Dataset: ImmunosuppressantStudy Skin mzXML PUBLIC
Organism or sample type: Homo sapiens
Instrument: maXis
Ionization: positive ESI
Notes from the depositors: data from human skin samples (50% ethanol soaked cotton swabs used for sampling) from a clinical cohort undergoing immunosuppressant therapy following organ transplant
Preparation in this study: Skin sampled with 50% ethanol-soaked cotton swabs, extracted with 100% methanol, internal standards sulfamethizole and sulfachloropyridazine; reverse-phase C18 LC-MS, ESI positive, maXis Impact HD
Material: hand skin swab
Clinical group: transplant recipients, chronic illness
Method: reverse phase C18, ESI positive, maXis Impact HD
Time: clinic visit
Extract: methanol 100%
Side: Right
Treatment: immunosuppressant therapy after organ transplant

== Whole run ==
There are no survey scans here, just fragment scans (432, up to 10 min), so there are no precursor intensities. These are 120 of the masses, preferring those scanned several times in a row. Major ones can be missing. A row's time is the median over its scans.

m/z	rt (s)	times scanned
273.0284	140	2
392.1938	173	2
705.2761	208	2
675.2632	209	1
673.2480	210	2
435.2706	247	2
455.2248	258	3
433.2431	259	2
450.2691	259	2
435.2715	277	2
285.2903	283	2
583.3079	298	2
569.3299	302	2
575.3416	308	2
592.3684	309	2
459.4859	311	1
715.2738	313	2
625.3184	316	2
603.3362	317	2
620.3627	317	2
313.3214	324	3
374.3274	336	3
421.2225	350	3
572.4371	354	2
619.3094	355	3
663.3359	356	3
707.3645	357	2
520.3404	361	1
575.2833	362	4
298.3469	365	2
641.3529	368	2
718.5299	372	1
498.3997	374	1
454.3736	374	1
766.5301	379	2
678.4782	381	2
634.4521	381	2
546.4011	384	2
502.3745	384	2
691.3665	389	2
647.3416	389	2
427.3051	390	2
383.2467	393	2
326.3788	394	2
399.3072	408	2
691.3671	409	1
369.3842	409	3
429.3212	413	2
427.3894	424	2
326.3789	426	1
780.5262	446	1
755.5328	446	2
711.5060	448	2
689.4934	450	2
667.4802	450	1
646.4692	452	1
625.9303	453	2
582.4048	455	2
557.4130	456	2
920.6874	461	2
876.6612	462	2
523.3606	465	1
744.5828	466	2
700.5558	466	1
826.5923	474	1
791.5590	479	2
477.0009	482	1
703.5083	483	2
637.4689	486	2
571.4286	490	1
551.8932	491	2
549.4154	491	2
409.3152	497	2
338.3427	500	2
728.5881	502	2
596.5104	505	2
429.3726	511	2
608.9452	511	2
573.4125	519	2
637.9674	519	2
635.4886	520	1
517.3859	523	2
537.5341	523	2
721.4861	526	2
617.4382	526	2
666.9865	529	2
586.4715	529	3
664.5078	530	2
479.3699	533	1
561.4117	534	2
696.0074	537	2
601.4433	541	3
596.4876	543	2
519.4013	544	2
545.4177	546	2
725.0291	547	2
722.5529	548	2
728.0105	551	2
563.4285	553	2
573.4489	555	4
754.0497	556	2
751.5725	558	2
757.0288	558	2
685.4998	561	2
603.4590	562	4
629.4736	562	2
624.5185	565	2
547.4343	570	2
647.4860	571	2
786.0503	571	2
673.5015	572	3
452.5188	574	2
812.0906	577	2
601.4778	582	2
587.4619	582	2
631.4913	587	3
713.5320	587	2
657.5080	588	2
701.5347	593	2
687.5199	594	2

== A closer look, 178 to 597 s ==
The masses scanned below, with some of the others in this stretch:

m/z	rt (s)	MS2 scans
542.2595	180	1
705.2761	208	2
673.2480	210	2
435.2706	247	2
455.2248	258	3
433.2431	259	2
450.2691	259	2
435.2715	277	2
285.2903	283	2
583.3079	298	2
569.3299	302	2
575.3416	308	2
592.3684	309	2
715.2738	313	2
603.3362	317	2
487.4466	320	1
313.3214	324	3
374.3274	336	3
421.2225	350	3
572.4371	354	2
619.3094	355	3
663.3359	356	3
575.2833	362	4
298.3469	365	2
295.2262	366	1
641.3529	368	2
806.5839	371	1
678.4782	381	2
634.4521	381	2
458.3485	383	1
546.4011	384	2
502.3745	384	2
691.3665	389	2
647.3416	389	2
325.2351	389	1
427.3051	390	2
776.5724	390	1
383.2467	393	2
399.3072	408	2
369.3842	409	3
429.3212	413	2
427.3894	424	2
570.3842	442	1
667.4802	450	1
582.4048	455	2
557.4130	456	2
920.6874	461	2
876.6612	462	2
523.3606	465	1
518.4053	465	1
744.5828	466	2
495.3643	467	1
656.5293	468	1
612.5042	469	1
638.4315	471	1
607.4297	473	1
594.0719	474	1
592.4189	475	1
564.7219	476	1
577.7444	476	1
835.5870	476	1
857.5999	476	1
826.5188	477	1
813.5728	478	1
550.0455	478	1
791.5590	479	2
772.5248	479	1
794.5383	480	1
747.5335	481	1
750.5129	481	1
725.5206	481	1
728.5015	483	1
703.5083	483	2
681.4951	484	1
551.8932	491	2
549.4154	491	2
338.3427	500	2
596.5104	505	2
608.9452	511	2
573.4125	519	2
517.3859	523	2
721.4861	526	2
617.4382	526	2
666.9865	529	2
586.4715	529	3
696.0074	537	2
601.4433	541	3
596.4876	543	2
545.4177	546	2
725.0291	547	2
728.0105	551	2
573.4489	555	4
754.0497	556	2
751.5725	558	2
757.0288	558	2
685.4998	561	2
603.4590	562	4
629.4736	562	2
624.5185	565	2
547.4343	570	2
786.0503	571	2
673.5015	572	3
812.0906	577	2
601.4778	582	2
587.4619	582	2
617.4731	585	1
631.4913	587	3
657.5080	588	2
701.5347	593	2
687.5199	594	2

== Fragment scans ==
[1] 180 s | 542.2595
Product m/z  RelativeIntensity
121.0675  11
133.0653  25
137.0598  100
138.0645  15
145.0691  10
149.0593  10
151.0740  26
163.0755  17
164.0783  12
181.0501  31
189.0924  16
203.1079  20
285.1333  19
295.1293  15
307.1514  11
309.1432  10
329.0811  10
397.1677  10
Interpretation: Likely formula C26H36O11 ([M+NH4]+, ion C26H40NO11+). Confidence 0.82.
Structure candidates for C26H36O11 [M+NH4]+, most likely first:
  Secoisolariciresinol monoglucoside, COc1cc(CC(CO)C(COC2OC(CO)C(O)C(O)C2O)Cc2ccc(O)c(OC)c2)ccc1O 21%
  COc1cc(CC(CO)C(CO)Cc2ccc(OC3OC(CO)C(O)C(O)C3O)c(OC)c2)ccc1O 8%
  not listed 71%
Peak formulas, by exact mass:
  285.1333 C14H21O6+
  203.1079 C13H15O2+
  181.0501 C9H9O4+
  163.0755 C10H11O2+
  149.0593 C9H9O2+
  137.0598 C8H9O2+
  133.0653 C9H9O+

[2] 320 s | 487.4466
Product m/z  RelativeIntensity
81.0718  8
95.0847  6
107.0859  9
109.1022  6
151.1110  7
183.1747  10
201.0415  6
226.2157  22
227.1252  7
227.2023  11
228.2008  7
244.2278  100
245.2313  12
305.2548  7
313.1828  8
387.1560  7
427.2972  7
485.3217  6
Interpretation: Ion formula probably C28H59N2O4+. A better scan would help confirm this. Confidence 0.88.
Peak formulas, by exact mass:
  244.2278 C14H30NO2+
  226.2157 C14H28NO+
  183.1747 C12H23O+
  151.1110 C10H15O+
  109.1022 C8H13+
  107.0859 C8H11+
  95.0847 C7H11+

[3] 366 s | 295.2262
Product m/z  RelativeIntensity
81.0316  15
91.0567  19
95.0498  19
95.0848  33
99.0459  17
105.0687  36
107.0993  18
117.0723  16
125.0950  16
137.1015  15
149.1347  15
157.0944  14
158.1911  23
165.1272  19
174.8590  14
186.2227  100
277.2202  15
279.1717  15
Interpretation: Ion formula probably C18H31O3+. Much of the strong signal is not assigned to this ion.

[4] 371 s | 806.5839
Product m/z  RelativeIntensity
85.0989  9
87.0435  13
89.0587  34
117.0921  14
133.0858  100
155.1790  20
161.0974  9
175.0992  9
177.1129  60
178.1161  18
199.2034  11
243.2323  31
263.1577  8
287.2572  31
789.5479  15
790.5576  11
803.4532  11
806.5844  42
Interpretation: Likely formula C39H80O15 ([M+NH4]+, ion C39H84NO15+). Confidence 0.89. Likely class: Organooxygen compounds.
Structure candidates for C39H80O15 [M+NH4]+, most likely first:
  CCCCCCCCCCCOCCOCCOCCOCCOCCOCCOCCOCCOCCOCCOCCOCCOCCOCCO 47%
  not listed 53%
Peak formulas, by exact mass:
  806.5844 precursor
  790.5576 C38H80NO15+ (CH4 lost)
  287.2572 C17H35O3+
  243.2323 C15H31O2+
  177.1129 C8H17O4+
  155.1790 C11H23+
  133.0858 C6H13O3+
  89.0587 C4H9O2+
  87.0435 C4H7O2+

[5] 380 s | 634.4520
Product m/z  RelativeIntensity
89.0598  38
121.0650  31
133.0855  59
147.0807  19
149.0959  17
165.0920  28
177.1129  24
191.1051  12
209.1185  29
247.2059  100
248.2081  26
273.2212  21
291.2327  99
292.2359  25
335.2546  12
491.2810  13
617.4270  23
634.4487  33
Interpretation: Tentatively Nonoxynol-9, CCCCCCCCCc1ccc(OCCOCCOCCOCCOCCOCCOCCOCCOCCO)cc1 (C33H60O10, [M+NH4]+). Confidence 0.52.
Structure candidates for C33H60O10 [M+NH4]+, most likely first:
  Nonoxynol-9, CCCCCCCCCc1ccc(OCCOCCOCCOCCOCCOCCOCCOCCOCCO)cc1 52%
  CCC(C)CCC(CC)c1ccc(OCCOCCOCCOCCOCCOCCOCCOCCOCCO)cc1 7%
  CCC(C)CC(C)(CC)c1ccc(OCCOCCOCCOCCOCCOCCOCCOCCOCCO)cc1 6%
  CCCCCCC(C)(C)c1ccc(OCCOCCOCCOCCOCCOCCOCCOCCOCCO)cc1 5%
  not listed 30%
Peak formulas, by exact mass:
  634.4487 precursor
  617.4270 C33H61O10+ (NH3 lost)
  291.2327 C19H31O2+
  273.2212 C19H29O+
  247.2059 C17H27O+
  209.1185 C12H17O3+
  177.1129 C8H17O4+
  165.0920 C10H13O2+
  149.0959 C10H13O+
  147.0807 C10H11O+
  133.0855 C6H13O3+
  121.0650 C8H9O+
  89.0598 C4H9O2+

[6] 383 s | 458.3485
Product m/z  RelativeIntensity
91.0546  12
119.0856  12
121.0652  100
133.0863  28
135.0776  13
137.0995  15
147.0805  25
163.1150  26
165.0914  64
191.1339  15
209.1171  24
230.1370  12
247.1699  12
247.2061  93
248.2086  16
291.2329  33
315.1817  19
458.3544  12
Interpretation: Ion formula probably C25H48NO6+. Confidence 0.83.
Structure candidates for C25H44O6 [M+NH4]+, most likely first:
  CCCCCCCCCc1ccc(OCCOCCOCCOCCOCCO)cc1 31%
  CC(C)CCCCCCc1ccc(OCCOCCOCCOCCOCCO)cc1 3%
  not listed 66%
Peak formulas, by exact mass:
  315.1817 C16H27O6+
  247.2061 C17H27O+
  247.1699 C16H23O2+
  209.1171 C12H17O3+
  165.0914 C10H13O2+
  147.0805 C10H11O+
  121.0652 C8H9O+
  119.0856 C9H11+
  91.0546 C7H7+

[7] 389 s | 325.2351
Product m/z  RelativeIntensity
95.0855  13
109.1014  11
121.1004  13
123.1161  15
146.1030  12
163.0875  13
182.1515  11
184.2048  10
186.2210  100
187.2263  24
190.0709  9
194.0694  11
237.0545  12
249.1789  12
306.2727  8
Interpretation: By mass alone: 123.1161 C9H15+, 109.1014 C8H13+, 95.0855 C7H11+. No confident formula. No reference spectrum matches.

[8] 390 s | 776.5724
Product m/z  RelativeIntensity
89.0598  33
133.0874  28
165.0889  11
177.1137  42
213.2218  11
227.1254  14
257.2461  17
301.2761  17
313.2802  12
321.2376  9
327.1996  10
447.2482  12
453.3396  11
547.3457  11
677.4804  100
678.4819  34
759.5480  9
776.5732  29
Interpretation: Ion formula probably C38H82NO14+. A better scan would help confirm this. Confidence 0.86.
Peak formulas, by exact mass:
  776.5732 precursor
  759.5480 C38H79O14+ (NH3 lost)
  677.4804 C36H69O11+
  453.3396 C23H49O8+
  327.1996 C14H31O8+
  301.2761 C21H35N+•
  257.2461 C16H33O2+
  213.2218 C14H29O+
  177.1137 C11H15NO+•
  89.0598 C4H9O2+

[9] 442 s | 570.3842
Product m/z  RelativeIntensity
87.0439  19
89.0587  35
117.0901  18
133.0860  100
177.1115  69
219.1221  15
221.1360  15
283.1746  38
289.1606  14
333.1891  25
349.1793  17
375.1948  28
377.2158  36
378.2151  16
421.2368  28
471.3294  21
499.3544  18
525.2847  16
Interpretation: By mass alone: 89.0587 C4H9O2+, 87.0439 C4H7O2+. No confident formula. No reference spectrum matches.

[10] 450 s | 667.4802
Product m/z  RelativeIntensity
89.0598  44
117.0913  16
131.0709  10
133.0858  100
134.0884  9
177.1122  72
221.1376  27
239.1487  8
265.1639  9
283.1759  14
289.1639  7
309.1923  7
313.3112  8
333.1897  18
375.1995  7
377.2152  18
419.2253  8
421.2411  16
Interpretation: By mass alone: 131.0709 C6H11O3+, 117.0913 C6H13O2+, 89.0598 C4H9O2+. Formula candidates: C38H67O9+ 0.28. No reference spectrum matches.

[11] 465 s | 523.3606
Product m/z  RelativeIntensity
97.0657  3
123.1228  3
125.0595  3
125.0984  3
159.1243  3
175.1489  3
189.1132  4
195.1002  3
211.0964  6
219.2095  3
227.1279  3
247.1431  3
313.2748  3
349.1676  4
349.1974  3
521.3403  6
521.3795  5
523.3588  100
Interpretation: The ion is C28H52NaO7+. A better scan would help confirm this.

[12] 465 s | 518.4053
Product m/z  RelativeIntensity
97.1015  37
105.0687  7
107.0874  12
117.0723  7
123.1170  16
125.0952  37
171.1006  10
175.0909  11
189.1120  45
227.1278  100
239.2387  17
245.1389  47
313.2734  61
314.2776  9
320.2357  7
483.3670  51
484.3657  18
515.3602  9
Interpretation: Ion formula probably C28H56NO7+.
Peak formulas, by exact mass:
  484.3657 C27H50NO6+
  483.3670 C28H51O6+ (H2O + NH3 lost)
  313.2734 C19H37O3+
  245.1389 C12H21O5+
  227.1278 C12H19O4+
  189.1120 C9H17O4+
  171.1006 C9H15O3+
  125.0952 C8H13O+
  123.1170 C9H15+
  97.1015 C7H13+

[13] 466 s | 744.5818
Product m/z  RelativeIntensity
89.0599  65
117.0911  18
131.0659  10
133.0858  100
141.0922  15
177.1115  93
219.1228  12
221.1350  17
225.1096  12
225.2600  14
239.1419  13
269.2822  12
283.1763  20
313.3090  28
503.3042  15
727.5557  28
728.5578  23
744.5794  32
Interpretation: [M+NH4]+ of C38H78O12; a weak lead is CCCCCCCCCCCCCCCCOCCOCCOCCOCCOCCOCCOCCOCCOCCOCCOCCO or something close to it. Confidence 0.51.
Structure candidates for C38H78O12 [M+NH4]+, most likely first:
  CCCCCCCCCCCCCCCCOCCOCCOCCOCCOCCOCCOCCOCCOCCOCCOCCO 43%
  not listed 57%
Peak formulas, by exact mass:
  744.5794 precursor
  727.5557 C38H79O12+ (NH3 lost)
  503.3042 C22H47O12+
  313.3090 C20H41O2+
  283.1763 C12H27O7+
  239.1419 C17H19O+
  219.1228 C10H19O5+
  177.1115 C8H17O4+
  133.0858 C6H13O3+
  117.0911 C6H13O2+
  89.0599 C4H9O2+

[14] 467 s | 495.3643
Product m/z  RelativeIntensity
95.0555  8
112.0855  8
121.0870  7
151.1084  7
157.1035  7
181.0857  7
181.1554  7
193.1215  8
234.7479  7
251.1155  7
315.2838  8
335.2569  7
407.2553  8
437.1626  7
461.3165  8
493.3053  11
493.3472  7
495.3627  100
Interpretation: Ion formula probably C27H52NaO6+. This ion alone may not settle the call.

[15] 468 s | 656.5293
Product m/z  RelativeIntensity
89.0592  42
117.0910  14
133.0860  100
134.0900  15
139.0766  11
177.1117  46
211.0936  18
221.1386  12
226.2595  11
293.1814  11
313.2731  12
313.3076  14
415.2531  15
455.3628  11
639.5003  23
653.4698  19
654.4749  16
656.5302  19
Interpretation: [M+NH4]+ of C34H70O10; a weak lead is CCCCCCCCCCCCCCCCOCCOCCOCCOCCOCCOCCOCCOCCOCCO or something close to it. Confidence 0.51. Likely class: Organooxygen compounds.
Structure candidates for C34H70O10 [M+NH4]+, most likely first:
  CCCCCCCCCCCCCCCCOCCOCCOCCOCCOCCOCCOCCOCCOCCO 43%
  not listed 57%
Peak formulas, by exact mass:
  656.5302 precursor
  639.5003 C34H71O10+ (NH3 lost)
  415.2531 C18H39O10+
  313.2731 C19H37O3+
  117.0910 C6H13O2+

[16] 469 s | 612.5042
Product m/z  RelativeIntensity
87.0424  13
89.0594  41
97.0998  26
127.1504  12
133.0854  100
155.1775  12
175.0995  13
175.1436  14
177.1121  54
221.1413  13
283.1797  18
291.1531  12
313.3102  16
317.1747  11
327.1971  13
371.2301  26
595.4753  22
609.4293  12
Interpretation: [M+NH4]+ of C32H66O9; a weak lead is CCCCCCCCCCCCCCCCOCCOCCOCCOCCOCCOCCOCCOCCO or something close to it. Confidence 0.68.
Peak formulas, by exact mass:
  595.4753 C32H67O9+ (NH3 lost)
  371.2301 C16H35O9+
  313.3102 C20H41O2+
  283.1797 C15H25NO4+•
  175.0995 C11H13NO+•

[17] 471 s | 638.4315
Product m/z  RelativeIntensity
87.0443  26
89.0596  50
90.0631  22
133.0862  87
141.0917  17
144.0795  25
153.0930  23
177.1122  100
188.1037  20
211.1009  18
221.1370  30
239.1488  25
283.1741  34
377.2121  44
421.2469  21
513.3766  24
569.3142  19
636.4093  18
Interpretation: By mass alone: 141.0917 C8H13O2+, 133.0862 C6H13O3+, 89.0596 C4H9O2+, 87.0443 C4H7O2+. No confident formula. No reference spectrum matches.

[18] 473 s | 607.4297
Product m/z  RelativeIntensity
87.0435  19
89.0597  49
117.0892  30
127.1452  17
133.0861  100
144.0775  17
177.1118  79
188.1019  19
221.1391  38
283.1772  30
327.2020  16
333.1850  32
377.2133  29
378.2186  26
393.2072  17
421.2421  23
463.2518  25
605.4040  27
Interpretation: By mass alone: 89.0597 C4H9O2+, 87.0435 C4H7O2+. No confident formula. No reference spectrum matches.

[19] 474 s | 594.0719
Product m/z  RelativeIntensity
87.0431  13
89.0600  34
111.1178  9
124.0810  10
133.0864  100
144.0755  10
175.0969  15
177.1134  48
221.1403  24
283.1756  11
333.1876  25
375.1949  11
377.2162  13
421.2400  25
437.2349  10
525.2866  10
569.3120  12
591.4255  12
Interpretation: By mass alone: 133.0864 C6H13O3+, 111.1178 C8H15+, 89.0600 C4H9O2+, 87.0431 C4H7O2+. No confident formula. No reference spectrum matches.

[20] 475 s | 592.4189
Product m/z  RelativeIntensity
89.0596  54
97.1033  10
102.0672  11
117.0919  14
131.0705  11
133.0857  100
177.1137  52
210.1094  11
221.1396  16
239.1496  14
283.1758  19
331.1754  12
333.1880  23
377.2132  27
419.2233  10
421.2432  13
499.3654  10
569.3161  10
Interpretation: By mass alone: 117.0919 C6H13O2+, 89.0596 C4H9O2+. No confident formula. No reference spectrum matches.

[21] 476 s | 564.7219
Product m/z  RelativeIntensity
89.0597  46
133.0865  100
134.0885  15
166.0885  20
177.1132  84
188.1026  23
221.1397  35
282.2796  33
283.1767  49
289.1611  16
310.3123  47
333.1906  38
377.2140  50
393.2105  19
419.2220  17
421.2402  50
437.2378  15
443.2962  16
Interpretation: By mass alone: 133.0865 C6H13O3+, 89.0597 C4H9O2+. No confident formula. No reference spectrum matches.

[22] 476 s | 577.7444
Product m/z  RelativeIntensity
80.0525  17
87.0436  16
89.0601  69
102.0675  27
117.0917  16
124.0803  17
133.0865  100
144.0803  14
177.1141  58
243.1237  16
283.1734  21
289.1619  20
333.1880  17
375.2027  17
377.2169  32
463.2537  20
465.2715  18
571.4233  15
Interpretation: By mass alone: 144.0803 C10H10N+, 133.0865 C6H13O3+, 117.0917 C6H13O2+, 89.0601 C4H9O2+, 87.0436 C4H7O2+. No confident formula. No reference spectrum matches.

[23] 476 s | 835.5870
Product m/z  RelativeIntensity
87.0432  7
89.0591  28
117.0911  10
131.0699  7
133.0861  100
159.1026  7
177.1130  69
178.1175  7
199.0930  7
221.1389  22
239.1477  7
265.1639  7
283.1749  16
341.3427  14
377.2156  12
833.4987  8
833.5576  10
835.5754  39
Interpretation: By mass alone: 159.1026 C8H15O3+, 89.0591 C4H9O2+, 87.0432 C4H7O2+. No confident formula. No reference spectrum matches.

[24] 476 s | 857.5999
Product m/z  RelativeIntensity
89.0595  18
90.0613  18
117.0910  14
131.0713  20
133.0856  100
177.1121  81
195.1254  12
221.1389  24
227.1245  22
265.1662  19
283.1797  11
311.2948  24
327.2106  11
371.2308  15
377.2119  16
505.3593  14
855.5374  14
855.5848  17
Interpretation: By mass alone: 131.0713 C6H11O3+, 89.0595 C4H9O2+. No confident formula. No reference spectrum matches.

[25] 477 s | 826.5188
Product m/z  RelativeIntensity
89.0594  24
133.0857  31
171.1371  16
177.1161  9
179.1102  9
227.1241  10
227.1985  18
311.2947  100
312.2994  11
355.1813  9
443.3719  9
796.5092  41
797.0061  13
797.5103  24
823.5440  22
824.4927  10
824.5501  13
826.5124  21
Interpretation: Neutral losses: CH2O to 796.5092. By mass alone: 89.0594 C4H9O2+. No confident formula. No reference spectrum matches.

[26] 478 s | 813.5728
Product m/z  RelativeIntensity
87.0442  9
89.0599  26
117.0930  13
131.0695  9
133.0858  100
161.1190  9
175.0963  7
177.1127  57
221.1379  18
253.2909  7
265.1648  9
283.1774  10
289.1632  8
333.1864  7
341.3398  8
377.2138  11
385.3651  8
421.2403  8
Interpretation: By mass alone: 89.0599 C4H9O2+, 87.0442 C4H7O2+. No confident formula. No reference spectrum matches.

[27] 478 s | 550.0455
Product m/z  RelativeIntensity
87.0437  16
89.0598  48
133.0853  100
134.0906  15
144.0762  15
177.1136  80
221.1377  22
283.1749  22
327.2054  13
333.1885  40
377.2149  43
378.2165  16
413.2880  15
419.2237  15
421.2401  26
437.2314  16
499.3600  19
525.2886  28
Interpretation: By mass alone: 144.0762 C5H10N3O2+, 89.0598 C4H9O2+, 87.0437 C4H7O2+. No confident formula. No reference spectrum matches.

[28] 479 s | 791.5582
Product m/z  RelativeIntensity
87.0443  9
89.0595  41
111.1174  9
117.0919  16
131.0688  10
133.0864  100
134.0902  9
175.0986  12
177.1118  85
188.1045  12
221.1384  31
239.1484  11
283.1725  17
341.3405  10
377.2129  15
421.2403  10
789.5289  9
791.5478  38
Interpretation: By mass alone: 133.0864 C6H13O3+, 117.0919 C6H13O2+, 111.1174 C8H15+, 89.0595 C4H9O2+, 87.0443 C4H7O2+. No confident formula. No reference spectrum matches.

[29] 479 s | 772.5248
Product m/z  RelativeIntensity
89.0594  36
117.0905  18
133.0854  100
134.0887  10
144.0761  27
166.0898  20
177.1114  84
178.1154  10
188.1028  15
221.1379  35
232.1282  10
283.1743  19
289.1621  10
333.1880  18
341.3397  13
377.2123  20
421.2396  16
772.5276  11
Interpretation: By mass alone: 144.0761 C5H10N3O2+, 89.0594 C4H9O2+. No confident formula. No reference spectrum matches.

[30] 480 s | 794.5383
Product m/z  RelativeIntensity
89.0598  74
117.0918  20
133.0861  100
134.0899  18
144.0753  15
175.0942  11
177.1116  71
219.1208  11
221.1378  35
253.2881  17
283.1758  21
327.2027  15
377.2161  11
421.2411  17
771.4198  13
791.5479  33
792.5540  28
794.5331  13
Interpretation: By mass alone: 117.0918 C6H13O2+, 89.0598 C4H9O2+. No confident formula. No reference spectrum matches.

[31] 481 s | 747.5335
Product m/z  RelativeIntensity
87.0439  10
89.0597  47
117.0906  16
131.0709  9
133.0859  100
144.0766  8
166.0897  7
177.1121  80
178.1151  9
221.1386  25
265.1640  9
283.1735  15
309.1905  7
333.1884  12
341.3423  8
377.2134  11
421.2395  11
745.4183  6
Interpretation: By mass alone: 131.0709 C6H11O3+, 89.0597 C4H9O2+, 87.0439 C4H7O2+. No confident formula. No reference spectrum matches.

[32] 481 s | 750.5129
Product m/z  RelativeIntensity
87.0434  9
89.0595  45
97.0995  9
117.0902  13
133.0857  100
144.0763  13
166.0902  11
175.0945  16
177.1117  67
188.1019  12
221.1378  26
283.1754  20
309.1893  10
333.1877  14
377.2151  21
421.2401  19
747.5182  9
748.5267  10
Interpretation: By mass alone: 144.0763 C5H10N3O2+, 89.0595 C4H9O2+, 87.0434 C4H7O2+. No confident formula. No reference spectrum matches.

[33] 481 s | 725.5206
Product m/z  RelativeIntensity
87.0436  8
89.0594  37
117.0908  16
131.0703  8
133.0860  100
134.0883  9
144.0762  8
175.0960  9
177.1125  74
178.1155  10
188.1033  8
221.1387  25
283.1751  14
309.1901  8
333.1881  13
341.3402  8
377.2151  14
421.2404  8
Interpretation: By mass alone: 144.0762 C5H10N3O2+, 89.0594 C4H9O2+, 87.0436 C4H7O2+. No confident formula. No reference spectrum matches.

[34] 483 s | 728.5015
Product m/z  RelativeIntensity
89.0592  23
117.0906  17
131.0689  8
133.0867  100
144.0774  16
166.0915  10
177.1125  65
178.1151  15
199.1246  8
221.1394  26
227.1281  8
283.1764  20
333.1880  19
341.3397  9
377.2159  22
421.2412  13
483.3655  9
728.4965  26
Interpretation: By mass alone: 133.0867 C6H13O3+, 89.0592 C4H9O2+. No confident formula. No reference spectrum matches.

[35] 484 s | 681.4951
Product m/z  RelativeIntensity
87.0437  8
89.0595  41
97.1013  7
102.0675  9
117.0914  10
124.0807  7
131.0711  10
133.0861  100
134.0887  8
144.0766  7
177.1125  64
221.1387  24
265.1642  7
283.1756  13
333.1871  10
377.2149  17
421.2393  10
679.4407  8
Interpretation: By mass alone: 144.0766 C5H10N3O2+, 131.0711 C6H11O3+, 117.0914 C6H13O2+, 97.1013 C7H13+, 89.0595 C4H9O2+, 87.0437 C4H7O2+. No confident formula. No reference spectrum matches.

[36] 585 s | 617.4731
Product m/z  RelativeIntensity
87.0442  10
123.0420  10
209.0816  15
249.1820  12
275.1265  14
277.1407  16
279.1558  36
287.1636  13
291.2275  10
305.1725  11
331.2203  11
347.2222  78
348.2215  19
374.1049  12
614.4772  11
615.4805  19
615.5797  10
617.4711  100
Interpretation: By mass alone: 87.0442 C4H7O2+. No confident formula. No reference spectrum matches.

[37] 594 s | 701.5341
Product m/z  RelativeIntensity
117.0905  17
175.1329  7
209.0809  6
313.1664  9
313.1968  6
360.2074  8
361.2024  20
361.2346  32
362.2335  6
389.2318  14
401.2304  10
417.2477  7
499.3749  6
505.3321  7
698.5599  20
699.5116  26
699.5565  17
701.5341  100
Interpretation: No confident formula. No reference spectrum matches.

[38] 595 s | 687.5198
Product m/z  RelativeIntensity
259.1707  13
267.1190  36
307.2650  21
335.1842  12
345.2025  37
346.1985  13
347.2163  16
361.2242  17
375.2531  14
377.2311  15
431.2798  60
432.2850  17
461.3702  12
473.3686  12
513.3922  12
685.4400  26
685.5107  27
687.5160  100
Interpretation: Ion formula probably C42H71O7+. A better scan would help confirm this.

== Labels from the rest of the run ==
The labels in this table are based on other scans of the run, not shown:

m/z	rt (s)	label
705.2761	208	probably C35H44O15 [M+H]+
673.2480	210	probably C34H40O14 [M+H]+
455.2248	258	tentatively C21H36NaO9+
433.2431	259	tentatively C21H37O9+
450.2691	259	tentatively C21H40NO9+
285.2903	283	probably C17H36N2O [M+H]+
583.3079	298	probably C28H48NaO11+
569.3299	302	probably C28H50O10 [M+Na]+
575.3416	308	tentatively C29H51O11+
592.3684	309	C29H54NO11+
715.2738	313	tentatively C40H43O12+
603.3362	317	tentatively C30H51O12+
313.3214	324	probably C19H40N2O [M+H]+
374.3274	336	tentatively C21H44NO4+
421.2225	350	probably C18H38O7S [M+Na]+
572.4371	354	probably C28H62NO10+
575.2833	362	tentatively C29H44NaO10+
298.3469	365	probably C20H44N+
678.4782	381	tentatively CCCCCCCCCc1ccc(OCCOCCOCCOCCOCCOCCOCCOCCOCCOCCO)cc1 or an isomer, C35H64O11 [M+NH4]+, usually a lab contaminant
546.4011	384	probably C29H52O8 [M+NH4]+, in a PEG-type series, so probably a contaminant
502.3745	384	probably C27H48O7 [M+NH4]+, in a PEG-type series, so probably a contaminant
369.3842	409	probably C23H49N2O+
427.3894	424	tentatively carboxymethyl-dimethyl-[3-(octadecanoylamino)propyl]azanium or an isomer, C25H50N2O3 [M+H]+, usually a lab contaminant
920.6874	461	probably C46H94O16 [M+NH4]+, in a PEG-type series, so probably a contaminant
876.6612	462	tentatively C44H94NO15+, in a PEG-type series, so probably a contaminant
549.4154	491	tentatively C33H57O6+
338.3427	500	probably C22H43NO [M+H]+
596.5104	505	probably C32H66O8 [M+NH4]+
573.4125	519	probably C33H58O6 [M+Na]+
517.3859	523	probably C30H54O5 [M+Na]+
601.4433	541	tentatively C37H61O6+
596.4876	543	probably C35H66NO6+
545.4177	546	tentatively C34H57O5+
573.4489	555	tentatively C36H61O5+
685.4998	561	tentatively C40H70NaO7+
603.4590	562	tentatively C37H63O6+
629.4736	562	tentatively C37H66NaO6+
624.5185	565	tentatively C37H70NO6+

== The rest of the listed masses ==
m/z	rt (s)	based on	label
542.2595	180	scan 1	probably C26H36O11 [M+NH4]+
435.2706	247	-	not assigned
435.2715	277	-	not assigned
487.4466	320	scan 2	tentatively C28H59N2O4+
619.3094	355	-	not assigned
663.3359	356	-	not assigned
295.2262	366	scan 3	tentatively C18H31O3+ (the spectrum may be mixed)
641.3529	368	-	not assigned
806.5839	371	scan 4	probably C39H80O15 [M+NH4]+
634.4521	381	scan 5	tentatively Nonoxynol-9, C33H60O10 [M+NH4]+, usually a lab contaminant
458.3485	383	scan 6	tentatively C25H48NO6+, in a PEG-type series, so probably a contaminant
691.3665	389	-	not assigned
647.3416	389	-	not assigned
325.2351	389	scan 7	not assigned
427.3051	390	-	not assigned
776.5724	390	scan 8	tentatively C38H82NO14+
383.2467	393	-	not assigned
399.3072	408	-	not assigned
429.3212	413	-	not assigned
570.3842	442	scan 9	not assigned
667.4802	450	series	likely an ethoxylated polymer, one of a series with steps of C2H4O
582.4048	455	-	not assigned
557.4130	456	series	likely an ethoxylated polymer, one of a series with steps of C2H4O
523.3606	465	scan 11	probably C28H52NaO7+
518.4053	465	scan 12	tentatively C28H56NO7+
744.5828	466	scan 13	tentatively CCCCCCCCCCCCCCCCOCCOCCOCCOCCOCCOCCOCCOCCOCCOCCOCCO or an isomer, C38H78O12 [M+NH4]+, usually a lab contaminant
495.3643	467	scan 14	tentatively C27H52NaO6+
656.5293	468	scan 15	tentatively CCCCCCCCCCCCCCCCOCCOCCOCCOCCOCCOCCOCCOCCOCCO or an isomer, C34H70O10 [M+NH4]+, usually a lab contaminant
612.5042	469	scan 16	tentatively CCCCCCCCCCCCCCCCOCCOCCOCCOCCOCCOCCOCCOCCO or an isomer, C32H66O9 [M+NH4]+, usually a lab contaminant
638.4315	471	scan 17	not assigned
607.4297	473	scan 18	not assigned
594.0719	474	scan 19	not assigned
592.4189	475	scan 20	not assigned
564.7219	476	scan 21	not assigned
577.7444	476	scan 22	not assigned
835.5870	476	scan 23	not assigned
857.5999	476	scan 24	not assigned
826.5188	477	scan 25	not assigned
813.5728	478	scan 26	not assigned
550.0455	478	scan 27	not assigned
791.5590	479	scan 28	not assigned
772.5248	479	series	likely an ethoxylated polymer, one of a series with steps of C2H4O
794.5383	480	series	likely an ethoxylated polymer, one of a series with steps of C2H4O
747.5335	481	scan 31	not assigned
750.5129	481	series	likely an ethoxylated polymer, one of a series with steps of C2H4O
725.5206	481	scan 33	not assigned
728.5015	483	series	likely an ethoxylated polymer, one of a series with steps of C2H4O
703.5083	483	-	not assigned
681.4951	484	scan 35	not assigned
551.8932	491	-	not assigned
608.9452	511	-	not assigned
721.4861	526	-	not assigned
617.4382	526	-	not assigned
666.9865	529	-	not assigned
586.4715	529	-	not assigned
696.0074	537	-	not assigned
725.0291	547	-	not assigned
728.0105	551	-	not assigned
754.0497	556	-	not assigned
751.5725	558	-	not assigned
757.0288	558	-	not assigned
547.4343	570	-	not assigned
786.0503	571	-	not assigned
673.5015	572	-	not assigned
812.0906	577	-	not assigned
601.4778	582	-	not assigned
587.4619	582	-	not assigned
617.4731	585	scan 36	not assigned
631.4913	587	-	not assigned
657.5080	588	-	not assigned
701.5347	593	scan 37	not assigned
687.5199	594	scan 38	tentatively C42H71O7+